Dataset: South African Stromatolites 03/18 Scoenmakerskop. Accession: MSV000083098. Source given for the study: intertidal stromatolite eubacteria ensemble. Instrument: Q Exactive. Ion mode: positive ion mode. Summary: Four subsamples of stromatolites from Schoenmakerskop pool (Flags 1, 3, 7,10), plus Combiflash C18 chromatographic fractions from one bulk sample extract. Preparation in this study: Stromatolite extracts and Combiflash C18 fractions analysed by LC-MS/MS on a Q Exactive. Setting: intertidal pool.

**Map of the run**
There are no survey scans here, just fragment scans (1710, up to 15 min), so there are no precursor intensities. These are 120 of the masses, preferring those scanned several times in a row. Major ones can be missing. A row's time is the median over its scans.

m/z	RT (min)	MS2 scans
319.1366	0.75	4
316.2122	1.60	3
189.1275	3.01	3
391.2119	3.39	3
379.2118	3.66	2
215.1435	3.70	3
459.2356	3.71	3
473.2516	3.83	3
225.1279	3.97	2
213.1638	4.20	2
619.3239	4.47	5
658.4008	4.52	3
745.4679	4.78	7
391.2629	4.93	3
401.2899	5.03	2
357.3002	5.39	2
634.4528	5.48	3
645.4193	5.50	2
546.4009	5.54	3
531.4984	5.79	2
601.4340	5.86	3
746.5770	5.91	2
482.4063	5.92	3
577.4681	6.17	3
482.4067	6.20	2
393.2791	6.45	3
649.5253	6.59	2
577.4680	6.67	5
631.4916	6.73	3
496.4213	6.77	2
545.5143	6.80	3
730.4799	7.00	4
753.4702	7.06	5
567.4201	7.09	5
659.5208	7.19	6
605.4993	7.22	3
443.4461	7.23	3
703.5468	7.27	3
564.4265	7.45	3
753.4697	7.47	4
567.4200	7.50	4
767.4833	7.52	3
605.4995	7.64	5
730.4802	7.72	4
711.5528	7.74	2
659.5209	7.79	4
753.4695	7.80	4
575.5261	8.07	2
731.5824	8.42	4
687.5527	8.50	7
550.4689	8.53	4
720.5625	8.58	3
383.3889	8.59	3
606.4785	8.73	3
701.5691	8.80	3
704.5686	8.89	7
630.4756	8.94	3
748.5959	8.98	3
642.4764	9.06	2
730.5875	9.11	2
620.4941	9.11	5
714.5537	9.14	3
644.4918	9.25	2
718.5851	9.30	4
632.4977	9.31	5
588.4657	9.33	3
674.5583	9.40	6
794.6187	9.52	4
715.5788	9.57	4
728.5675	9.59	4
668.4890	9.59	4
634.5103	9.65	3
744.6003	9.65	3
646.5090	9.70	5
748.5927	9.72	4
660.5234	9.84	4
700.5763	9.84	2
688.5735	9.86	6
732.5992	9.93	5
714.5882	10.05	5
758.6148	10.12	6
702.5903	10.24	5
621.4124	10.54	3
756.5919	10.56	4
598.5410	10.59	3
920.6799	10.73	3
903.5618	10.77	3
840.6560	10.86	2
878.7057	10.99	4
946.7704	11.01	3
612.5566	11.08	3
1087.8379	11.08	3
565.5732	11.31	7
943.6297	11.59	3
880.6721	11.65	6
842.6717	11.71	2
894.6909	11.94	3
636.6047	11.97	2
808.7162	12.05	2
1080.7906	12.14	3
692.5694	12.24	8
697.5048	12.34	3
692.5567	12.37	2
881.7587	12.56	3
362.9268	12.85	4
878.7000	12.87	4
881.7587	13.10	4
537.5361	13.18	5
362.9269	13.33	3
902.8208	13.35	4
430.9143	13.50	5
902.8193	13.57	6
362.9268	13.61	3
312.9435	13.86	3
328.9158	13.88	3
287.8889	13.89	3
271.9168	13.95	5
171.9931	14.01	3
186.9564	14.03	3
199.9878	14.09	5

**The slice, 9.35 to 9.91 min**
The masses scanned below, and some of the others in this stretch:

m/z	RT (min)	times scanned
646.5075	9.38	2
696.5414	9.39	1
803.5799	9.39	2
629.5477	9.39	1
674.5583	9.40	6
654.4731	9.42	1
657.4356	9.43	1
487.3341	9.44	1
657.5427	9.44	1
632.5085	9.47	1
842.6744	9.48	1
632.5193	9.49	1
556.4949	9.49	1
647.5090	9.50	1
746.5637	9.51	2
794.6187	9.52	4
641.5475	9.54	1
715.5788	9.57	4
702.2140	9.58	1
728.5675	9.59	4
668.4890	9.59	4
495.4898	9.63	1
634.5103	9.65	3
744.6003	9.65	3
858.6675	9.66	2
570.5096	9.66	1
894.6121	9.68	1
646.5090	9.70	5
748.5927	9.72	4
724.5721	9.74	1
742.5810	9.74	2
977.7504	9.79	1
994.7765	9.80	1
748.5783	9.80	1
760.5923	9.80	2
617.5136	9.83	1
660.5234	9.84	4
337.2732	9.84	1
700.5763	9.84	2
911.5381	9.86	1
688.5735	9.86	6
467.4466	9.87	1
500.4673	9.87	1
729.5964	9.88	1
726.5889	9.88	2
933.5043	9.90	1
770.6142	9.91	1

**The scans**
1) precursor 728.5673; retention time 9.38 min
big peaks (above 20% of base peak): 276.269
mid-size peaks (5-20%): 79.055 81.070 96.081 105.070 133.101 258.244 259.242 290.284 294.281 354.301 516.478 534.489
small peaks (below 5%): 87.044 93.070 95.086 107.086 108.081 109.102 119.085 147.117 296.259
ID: C41H78NO9+; most likely C41H77NO9 as [M+H]+. No structure assigned. Likely class: Sphingolipids.
Peaks:
  79.055 C6H7+
  81.070 C6H9+
  87.044 C4H7O2+
  93.070 C7H9+
  95.086 C7H11+
  96.081 C6H10N+
  105.070 C8H9+
  107.086 C8H11+
  108.081 C7H10N+
  109.102 C8H13+
  133.101 C10H13+
  147.117 C11H15+
  258.244 C15H32NO2+
  259.242 C19H31+
  276.269 C19H34N+
  290.284 C20H36N+
  294.281 C19H36NO+
  296.259 C18H34NO2+
  354.301 C21H40NO3+
  516.478 C34H62NO2+
  534.489 C34H64NO3+

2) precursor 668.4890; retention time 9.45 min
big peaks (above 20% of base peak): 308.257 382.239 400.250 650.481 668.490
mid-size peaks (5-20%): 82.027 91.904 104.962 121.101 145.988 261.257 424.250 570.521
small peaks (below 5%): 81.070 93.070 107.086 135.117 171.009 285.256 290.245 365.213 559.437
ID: C36H71NNaO6S+; most likely C36H71NO6S as [M+Na]+. No structure assigned. Another ion of the same compound would help confirm this.
Peaks:
  81.070 C6H9+
  82.027 C2H5NNaO+
  93.070 C7H9+
  104.962 H2NaO3S+
  107.086 C8H11+
  135.117 C10H15+
  145.988 C2H5NNaO3S+
  261.257 C19H33+
  290.245 C17H33NNaO+
  308.257 C17H35NNaO2+
  382.239 C19H37NNaO3S+
  400.250 C19H39NNaO4S+
  424.250 C21H39NNaO4S+
  570.521 C36H69NNaO2+ loss of H2O4S
  650.481 C36H69NNaO5S+ loss of H2O
  668.490 C36H71NNaO6S+ precursor

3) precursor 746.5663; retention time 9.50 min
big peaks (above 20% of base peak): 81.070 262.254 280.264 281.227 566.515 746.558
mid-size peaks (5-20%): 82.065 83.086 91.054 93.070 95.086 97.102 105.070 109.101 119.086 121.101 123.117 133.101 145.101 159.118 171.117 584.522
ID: Fragments with one fitting formula: 171.117 C13H15+, 159.118 C12H15+, 145.101 C11H13+, 133.101 C10H13+, 123.117 C9H15+, 119.086 C9H11+, 109.101 C8H13+, 105.070 C8H9+, 97.102 C7H13+, 95.086 C7H11+, 93.070 C7H9+, 91.054 C7H7+, 83.086 C6H11+, 82.065 C5H8N+, 81.070 C6H9+. Possible markers: 91.054 (benzyl or tropylium).

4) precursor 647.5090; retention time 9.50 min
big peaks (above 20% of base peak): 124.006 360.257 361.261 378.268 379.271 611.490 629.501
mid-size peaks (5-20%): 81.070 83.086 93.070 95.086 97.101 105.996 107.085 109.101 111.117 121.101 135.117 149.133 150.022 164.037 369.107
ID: Best ion formula, uncertain: C36H72NO6S+. The selected precursor is its M+1 isotope peak.

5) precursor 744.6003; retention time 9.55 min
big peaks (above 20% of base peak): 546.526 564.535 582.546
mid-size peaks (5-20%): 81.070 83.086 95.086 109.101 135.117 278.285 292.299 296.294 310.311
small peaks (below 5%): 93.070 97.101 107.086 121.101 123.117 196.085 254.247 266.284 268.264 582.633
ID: C42H82NO9+; most likely C42H81NO9 as [M+H]+. No structure assigned. Likely class: Sphingolipids.
Peaks:
  81.070 C6H9+
  83.086 C6H11+
  95.086 C7H11+
  97.101 C7H13+
  109.101 C8H13+
  135.117 C10H15+
  278.285 C19H36N+
  292.299 C20H38N+
  296.294 C19H38NO+
  310.311 C20H40NO+
  546.526 C36H68NO2+
  564.535 C36H70NO3+
  582.546 C36H72NO4+

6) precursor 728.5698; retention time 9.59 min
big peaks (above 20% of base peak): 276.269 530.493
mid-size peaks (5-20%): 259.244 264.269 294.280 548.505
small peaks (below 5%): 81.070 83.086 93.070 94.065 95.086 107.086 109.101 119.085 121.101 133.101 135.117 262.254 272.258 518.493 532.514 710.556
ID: Lipid HexCer 35:2;O3 (C41H77NO9, [M+H]+); chains and positions are not fixed.
Peaks:
  81.070 C6H9+
  93.070 C7H9+
  95.086 C7H11+
  264.269 C18H34N+
  272.258 C16H34NO2+
  276.269 C19H34N+
  294.280 C19H36NO+
  530.493 C35H64NO2+
  548.505 C35H66NO3+

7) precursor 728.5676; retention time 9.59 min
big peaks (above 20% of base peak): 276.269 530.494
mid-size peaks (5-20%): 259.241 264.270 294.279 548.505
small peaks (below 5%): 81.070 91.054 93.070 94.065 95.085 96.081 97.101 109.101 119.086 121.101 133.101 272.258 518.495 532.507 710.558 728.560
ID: Lipid HexCer 35:2;O3 (C41H77NO9, [M+H]+); chains and positions are not fixed.
Peaks:
  94.065 C6H8N+
  259.241 C19H31+
  264.270 C18H34N+
  272.258 C16H34NO2+
  276.269 C19H34N+
  294.279 C19H36NO+
  530.494 C35H64NO2+
  548.505 C35H66NO3+
  728.560 C41H78NO9+ precursor

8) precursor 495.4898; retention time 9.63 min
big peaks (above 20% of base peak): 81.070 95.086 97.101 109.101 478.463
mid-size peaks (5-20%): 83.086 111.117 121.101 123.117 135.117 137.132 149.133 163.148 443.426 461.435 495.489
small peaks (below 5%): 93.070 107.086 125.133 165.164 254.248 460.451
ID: Level 4: C31H62N2O2 | [M+H]+.
Peaks:
  81.070 C6H9+
  83.086 C6H11+
  95.086 C7H11+
  97.101 C7H13+
  107.086 C8H11+
  109.101 C8H13+
  111.117 C8H15+
  123.117 C9H15+
  125.133 C9H17+
  135.117 C10H15+
  137.132 C10H17+
  149.133 C11H17+
  163.148 C12H19+
  460.451 C31H58NO+ loss of H2O + NH3
  478.463 C31H60NO2+ loss of NH3
  495.489 C31H63N2O2+ precursor

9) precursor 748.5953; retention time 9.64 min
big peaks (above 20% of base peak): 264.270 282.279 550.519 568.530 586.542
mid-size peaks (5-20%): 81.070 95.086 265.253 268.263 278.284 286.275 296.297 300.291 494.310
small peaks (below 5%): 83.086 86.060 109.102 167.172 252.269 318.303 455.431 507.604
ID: C41H82NO10+; most likely C41H81NO10 as [M+H]+. No structure assigned. Likely class: Sphingolipids.
Peaks:
  81.070 C6H9+
  86.060 C4H8NO+
  95.086 C7H11+
  109.102 C8H13+
  264.270 C18H34N+
  265.253 C18H33O+
  268.263 C17H34NO+
  278.284 C19H36N+
  282.279 C18H36NO+
  286.275 C17H36NO2+
  300.291 C18H38NO2+
  550.519 C35H68NO3+
  568.530 C35H70NO4+
  586.542 C35H72NO5+

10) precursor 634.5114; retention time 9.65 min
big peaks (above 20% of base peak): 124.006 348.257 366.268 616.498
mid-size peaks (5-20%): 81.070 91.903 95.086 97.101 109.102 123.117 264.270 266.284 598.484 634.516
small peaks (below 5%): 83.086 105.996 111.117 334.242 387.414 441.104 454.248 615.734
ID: Best ion formula, uncertain: C35H72NO6S+. Likely class: Fatty Acyls.
Peaks:
  81.070 C6H9+
  95.086 C7H11+
  97.101 C7H13+
  105.996 C2H4NO2S+
  109.102 C8H13+
  123.117 C9H15+
  124.006 C2H6NO3S+
  264.270 C18H34N+
  266.284 C18H36N+
  334.242 C17H36NO3S+
  348.257 C18H38NO3S+
  366.268 C18H40NO4S+
  598.484 C35H68NO4S+ loss of 2 H2O
  616.498 C35H70NO5S+ loss of H2O

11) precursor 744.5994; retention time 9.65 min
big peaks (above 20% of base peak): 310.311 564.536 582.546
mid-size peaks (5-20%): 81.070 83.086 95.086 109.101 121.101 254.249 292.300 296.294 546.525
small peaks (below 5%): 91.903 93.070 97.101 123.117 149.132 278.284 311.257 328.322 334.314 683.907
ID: C42H82NO9+; most likely C42H81NO9 as [M+H]+. No structure assigned. Likely class: Sphingolipids.
Peaks:
  81.070 C6H9+
  83.086 C6H11+
  95.086 C7H11+
  97.101 C7H13+
  109.101 C8H13+
  149.132 C11H17+
  254.249 C16H32NO+
  292.300 C20H38N+
  296.294 C19H38NO+
  310.311 C20H40NO+
  546.525 C36H68NO2+
  564.536 C36H70NO3+
  582.546 C36H72NO4+

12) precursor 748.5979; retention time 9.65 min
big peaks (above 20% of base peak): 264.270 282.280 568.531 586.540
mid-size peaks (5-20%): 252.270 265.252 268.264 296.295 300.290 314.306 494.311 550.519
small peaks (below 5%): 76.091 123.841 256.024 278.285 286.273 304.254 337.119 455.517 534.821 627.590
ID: C41H82NO10+; most likely C41H81NO10 as [M+H]+. No structure assigned. Likely class: Sphingolipids.
Peaks:
  252.270 C17H34N+
  264.270 C18H34N+
  265.252 C18H33O+
  268.264 C17H34NO+
  278.285 C19H36N+
  282.280 C18H36NO+
  296.295 C19H38NO+
  300.290 C18H38NO2+
  314.306 C19H40NO2+
  550.519 C35H68NO3+
  568.531 C35H70NO4+
  586.540 C35H72NO5+
  627.590 C39H79O5+

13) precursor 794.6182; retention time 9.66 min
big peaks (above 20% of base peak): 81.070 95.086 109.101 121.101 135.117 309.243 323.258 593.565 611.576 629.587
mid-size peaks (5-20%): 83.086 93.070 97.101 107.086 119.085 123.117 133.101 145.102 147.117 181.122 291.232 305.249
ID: Fragments with one fitting formula: 147.117 C11H15+, 145.102 C11H13+, 135.117 C10H15+, 133.101 C10H13+, 123.117 C9H15+, 119.085 C9H11+, 109.101 C8H13+, 107.086 C8H11+, 97.101 C7H13+, 95.086 C7H11+, 93.070 C7H9+, 83.086 C6H11+, 81.070 C6H9+.

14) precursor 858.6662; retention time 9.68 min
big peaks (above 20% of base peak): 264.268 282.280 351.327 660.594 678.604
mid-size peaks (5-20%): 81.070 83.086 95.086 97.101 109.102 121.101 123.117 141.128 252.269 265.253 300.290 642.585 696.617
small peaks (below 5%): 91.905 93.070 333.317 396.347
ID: Tentatively the lipid HexCer 42:2;O5 (C48H91NO11, [M+H]+).
Peaks:
  81.070 C6H9+
  83.086 C6H11+
  93.070 C7H9+
  95.086 C7H11+
  97.101 C7H13+
  109.102 C8H13+
  123.117 C9H15+
  141.128 C9H17O+
  252.269 C17H34N+
  264.268 C18H34N+
  265.253 C18H33O+
  282.280 C18H36NO+
  300.290 C18H38NO2+
  333.317 C23H41O+
  351.327 C23H43O2+
  396.347 C24H46NO3+
  660.594 C42H78NO4+
  678.604 C42H80NO5+
  696.617 C42H82NO6+

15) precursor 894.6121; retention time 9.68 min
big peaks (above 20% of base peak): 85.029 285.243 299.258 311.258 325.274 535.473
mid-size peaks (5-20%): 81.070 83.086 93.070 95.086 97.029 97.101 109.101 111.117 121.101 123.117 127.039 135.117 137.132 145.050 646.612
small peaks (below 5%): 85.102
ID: digalactosyldiacylglycerol; DGDG 31:1; C46H84O15; [M+NH4]+.
Peaks:
  81.070 C6H9+
  83.086 C6H11+
  85.029 C4H5O2+
  85.102 C6H13+
  93.070 C7H9+
  95.086 C7H11+
  97.029 C5H5O2+
  97.101 C7H13+
  109.101 C8H13+
  111.117 C8H15+
  123.117 C9H15+
  127.039 C6H7O3+
  135.117 C10H15+
  137.132 C10H17+
  145.050 C6H9O4+
  285.243 C17H33O3+
  299.258 C18H35O3+
  311.258 C19H35O3+
  325.274 C20H37O3+
  535.473 C34H63O4+
  646.612 C42H80NO3+

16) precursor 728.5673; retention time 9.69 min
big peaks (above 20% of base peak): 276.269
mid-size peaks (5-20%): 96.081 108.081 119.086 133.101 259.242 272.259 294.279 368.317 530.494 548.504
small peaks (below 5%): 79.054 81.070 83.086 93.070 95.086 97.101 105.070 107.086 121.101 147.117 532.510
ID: Lipid HexCer 35:2;O3 (C41H77NO9, [M+H]+); chains and positions are not fixed.
Peaks:
  79.054 C6H7+
  81.070 C6H9+
  83.086 C6H11+
  95.086 C7H11+
  96.081 C6H10N+
  97.101 C7H13+
  105.070 C8H9+
  108.081 C7H10N+
  119.086 C9H11+
  133.101 C10H13+
  147.117 C11H15+
  259.242 C19H31+
  272.259 C16H34NO2+
  276.269 C19H34N+
  294.279 C19H36NO+
  368.317 C22H42NO3+
  530.494 C35H64NO2+
  548.504 C35H66NO3+

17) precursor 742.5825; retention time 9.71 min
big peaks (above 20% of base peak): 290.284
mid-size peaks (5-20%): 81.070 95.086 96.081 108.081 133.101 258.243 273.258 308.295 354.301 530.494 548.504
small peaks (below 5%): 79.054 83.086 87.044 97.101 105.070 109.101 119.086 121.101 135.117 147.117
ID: Likely the lipid HexCer 36:2;O3 (C42H79NO9, [M+H]+).
Peaks:
  79.054 C6H7+
  81.070 C6H9+
  83.086 C6H11+
  95.086 C7H11+
  96.081 C6H10N+
  105.070 C8H9+
  108.081 C7H10N+
  133.101 C10H13+
  147.117 C11H15+
  258.243 C15H32NO2+
  273.258 C20H33+
  290.284 C20H36N+
  308.295 C20H38NO+
  354.301 C21H40NO3+
  530.494 C35H64NO2+
  548.504 C35H66NO3+

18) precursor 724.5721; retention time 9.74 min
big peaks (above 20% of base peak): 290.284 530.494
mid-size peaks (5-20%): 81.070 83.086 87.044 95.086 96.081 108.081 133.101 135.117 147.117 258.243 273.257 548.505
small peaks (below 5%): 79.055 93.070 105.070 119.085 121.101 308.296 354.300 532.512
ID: Elutes with scan 17, and the two masses fit one molecule, C42H79NO9, as [M+H]+ there and [M+H-H2O]+ here. That would make the ion C42H78NO8+.
Peaks:
  79.055 C6H7+
  81.070 C6H9+
  83.086 C6H11+
  87.044 C4H7O2+
  95.086 C7H11+
  96.081 C6H10N+
  108.081 C7H10N+
  119.085 C9H11+
  133.101 C10H13+
  135.117 C10H15+
  147.117 C11H15+
  258.243 C15H32NO2+
  290.284 C20H36N+
  308.296 C20H38NO+
  530.494 C35H64NO2+
  532.512 C35H66NO2+
  548.505 C35H66NO3+

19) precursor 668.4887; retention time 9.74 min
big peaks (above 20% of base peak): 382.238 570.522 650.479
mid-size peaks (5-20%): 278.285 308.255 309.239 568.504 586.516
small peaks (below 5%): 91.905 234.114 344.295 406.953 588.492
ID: C36H71NNaO6S+; most likely C36H71NO6S as [M+Na]+. No structure assigned. Likely class: Fatty Acyls. Another ion of the same compound would help confirm this.
Peaks:
  278.285 C19H36N+
  308.255 C17H35NNaO2+
  309.239 C17H34NaO3+
  382.238 C19H37NNaO3S+
  570.522 C36H69NNaO2+ loss of H2O4S
  586.516 C36H69NNaO3+ loss of H2O3S
  650.479 C36H69NNaO5S+ loss of H2O

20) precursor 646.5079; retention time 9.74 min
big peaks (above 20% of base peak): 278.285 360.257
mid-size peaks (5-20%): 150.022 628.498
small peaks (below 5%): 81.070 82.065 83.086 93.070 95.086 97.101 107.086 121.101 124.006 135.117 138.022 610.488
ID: C36H72NO6S+; most likely C36H71NO6S as [M+H]+. No structure assigned. Likely class: Fatty Acyls.
Chance of each structure for C36H71NO6S [M+H]+:
  CCCCCCCCCCCCCCC=CC(O)C(CS(=O)(=O)O)NC(=O)C(O)CCCCCCCCCCCCCCC 0.17
  CC(C)CCCCCCCCCCCC=CC(O)C(CS(=O)(=O)O)NC(=O)CC(O)CCCCCCCCCCCC(C)C (in silico) 0.16
  other 0.67
Peaks:
  82.065 C5H8N+
  124.006 C2H6NO3S+
  150.022 C4H8NO3S+
  278.285 C19H36N+
  360.257 C19H38NO3S+
  628.498 C36H70NO5S+ loss of H2O

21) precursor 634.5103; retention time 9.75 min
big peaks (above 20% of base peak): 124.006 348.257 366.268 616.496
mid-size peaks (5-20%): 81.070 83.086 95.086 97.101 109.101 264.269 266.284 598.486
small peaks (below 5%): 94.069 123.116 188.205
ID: Best ion formula, uncertain: C35H72NO6S+. Likely class: Fatty Acyls.
Peaks:
  81.070 C6H9+
  83.086 C6H11+
  95.086 C7H11+
  97.101 C7H13+
  109.101 C8H13+
  124.006 C2H6NO3S+
  264.269 C18H34N+
  266.284 C18H36N+
  348.257 C18H38NO3S+
  366.268 C18H40NO4S+
  598.486 C35H68NO4S+ loss of 2 H2O
  616.496 C35H70NO5S+ loss of H2O

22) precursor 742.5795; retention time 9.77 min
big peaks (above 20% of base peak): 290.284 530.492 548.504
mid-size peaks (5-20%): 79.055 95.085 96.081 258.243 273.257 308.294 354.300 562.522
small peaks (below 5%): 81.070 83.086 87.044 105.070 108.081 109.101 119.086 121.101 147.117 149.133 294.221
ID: Likely the lipid HexCer 36:2;O3 (C42H79NO9, [M+H]+).
Peaks:
  79.055 C6H7+
  81.070 C6H9+
  83.086 C6H11+
  87.044 C4H7O2+
  95.085 C7H11+
  96.081 C6H10N+
  105.070 C8H9+
  109.101 C8H13+
  119.086 C9H11+
  147.117 C11H15+
  149.133 C11H17+
  258.243 C15H32NO2+
  290.284 C20H36N+
  308.294 C20H38NO+
  354.300 C21H40NO3+
  530.492 C35H64NO2+
  548.504 C35H66NO3+
  562.522 C36H68NO3+

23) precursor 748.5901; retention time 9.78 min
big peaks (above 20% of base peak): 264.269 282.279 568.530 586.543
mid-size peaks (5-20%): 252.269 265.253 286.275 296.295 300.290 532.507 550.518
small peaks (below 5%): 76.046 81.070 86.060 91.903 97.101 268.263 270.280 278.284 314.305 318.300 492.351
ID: C41H82NO10+; most likely C41H81NO10 as [M+H]+. No structure assigned. Likely class: Sphingolipids.
Peaks:
  86.060 C4H8NO+
  252.269 C17H34N+
  264.269 C18H34N+
  265.253 C18H33O+
  268.263 C17H34NO+
  270.280 C17H36NO+
  282.279 C18H36NO+
  286.275 C17H36NO2+
  296.295 C19H38NO+
  300.290 C18H38NO2+
  318.300 C18H40NO3+
  550.518 C35H68NO3+
  568.530 C35H70NO4+
  586.543 C35H72NO5+

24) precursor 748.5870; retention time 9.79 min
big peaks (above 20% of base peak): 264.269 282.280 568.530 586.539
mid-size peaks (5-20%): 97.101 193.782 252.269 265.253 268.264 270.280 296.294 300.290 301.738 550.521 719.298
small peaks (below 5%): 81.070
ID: Likely the lipid PC 33:0 (C41H82NO8P, [M+H]+). This scan alone may not settle the call.
Peaks:
  81.070 C6H9+
  97.101 C7H13+
  252.269 C17H34N+
  264.269 C18H34N+
  265.253 C18H33O+
  268.264 C17H34NO+
  270.280 C17H36NO+
  282.280 C18H36NO+
  296.294 C19H38NO+
  300.290 C18H38NO2+
  550.521 C35H68NO3+
  568.530 C35H70NO4+
  586.539 C35H72NO5+

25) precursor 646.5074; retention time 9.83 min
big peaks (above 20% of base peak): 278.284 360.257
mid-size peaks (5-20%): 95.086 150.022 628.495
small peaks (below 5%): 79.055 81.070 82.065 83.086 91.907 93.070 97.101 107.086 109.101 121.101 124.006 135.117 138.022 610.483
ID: C36H72NO6S+; most likely C36H71NO6S as [M+H]+. No structure assigned. Likely class: Fatty Acyls.
Chance of each structure for C36H71NO6S [M+H]+:
  CCCCCCCCCCCCCCC=CC(O)C(CS(=O)(=O)O)NC(=O)C(O)CCCCCCCCCCCCCCC 0.17
  CC(C)CCCCCCCCCCCC=CC(O)C(CS(=O)(=O)O)NC(=O)CC(O)CCCCCCCCCCCC(C)C (in silico) 0.16
  other 0.67
Peaks:
  95.086 C7H11+
  124.006 C2H6NO3S+
  150.022 C4H8NO3S+
  278.284 C19H36N+
  360.257 C19H38NO3S+
  628.495 C36H70NO5S+ loss of H2O

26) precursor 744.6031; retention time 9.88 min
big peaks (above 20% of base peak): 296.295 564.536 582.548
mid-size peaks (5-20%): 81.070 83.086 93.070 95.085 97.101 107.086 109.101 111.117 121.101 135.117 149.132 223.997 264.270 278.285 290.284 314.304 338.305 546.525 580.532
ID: C42H82NO9+; most likely C42H81NO9 as [M+H]+. No structure assigned. Likely class: Sphingolipids.
Peaks:
  81.070 C6H9+
  83.086 C6H11+
  93.070 C7H9+
  95.085 C7H11+
  97.101 C7H13+
  107.086 C8H11+
  109.101 C8H13+
  111.117 C8H15+
  135.117 C10H15+
  149.132 C11H17+
  264.270 C18H34N+
  278.285 C19H36N+
  290.284 C20H36N+
  296.295 C19H38NO+
  314.304 C19H40NO2+
  338.305 C21H40NO2+
  546.525 C36H68NO2+
  564.536 C36H70NO3+
  580.532 C36H70NO4+
  582.548 C36H72NO4+

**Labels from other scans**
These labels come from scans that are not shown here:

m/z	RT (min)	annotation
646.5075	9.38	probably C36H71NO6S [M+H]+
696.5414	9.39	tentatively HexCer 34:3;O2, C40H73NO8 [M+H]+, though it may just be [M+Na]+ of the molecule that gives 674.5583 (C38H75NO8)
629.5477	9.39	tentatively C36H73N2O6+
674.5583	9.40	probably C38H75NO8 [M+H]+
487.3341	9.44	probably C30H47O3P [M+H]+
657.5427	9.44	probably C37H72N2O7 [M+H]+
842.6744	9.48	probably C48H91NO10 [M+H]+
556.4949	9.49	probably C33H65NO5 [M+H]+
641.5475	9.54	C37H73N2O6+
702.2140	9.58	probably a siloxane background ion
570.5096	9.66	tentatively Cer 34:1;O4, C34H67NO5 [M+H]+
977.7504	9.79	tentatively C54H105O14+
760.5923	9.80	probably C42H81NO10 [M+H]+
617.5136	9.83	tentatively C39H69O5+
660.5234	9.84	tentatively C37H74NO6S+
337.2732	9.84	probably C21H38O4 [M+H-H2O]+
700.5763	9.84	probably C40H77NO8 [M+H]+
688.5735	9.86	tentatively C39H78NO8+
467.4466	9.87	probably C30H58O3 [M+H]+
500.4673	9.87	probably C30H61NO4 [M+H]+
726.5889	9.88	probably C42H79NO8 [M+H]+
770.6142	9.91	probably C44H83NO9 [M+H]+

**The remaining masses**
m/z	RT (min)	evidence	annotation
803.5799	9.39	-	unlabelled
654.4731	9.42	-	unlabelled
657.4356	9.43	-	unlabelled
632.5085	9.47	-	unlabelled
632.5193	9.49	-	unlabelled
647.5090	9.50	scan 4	perhaps an isotope peak of C36H72NO6S+
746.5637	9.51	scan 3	unlabelled
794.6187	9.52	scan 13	unlabelled
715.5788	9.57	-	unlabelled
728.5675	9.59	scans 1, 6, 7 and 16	HexCer 35:2;O3, C41H77NO9 [M+H]+
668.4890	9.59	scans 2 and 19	probably C36H71NO6S [M+Na]+
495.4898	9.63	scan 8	probably C31H62N2O2 [M+H]+
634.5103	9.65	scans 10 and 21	tentatively C35H72NO6S+
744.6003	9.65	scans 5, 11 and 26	probably C42H81NO9 [M+H]+
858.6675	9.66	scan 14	tentatively HexCer 42:2;O5, C48H91NO11 [M+H]+
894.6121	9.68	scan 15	DGDG 31:1, C46H84O15 [M+NH4]+
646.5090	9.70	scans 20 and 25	probably C36H71NO6S [M+H]+
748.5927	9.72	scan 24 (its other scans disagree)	likely PC 33:0, C41H82NO8P [M+H]+
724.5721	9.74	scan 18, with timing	probably [M+H-H2O]+ of the molecule that gives 742.5810 (likely HexCer 36:2;O3)
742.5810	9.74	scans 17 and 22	likely HexCer 36:2;O3, C42H79NO9 [M+H]+
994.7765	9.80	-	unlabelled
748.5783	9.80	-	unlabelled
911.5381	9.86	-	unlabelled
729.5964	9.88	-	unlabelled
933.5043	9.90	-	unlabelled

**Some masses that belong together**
- At 9.74 min, 2 masses probably come from one molecule, likely HexCer 36:2;O3 (C42H79NO9): 742.5810 [M+H]+ and 724.5721 [M+H-H2O]+.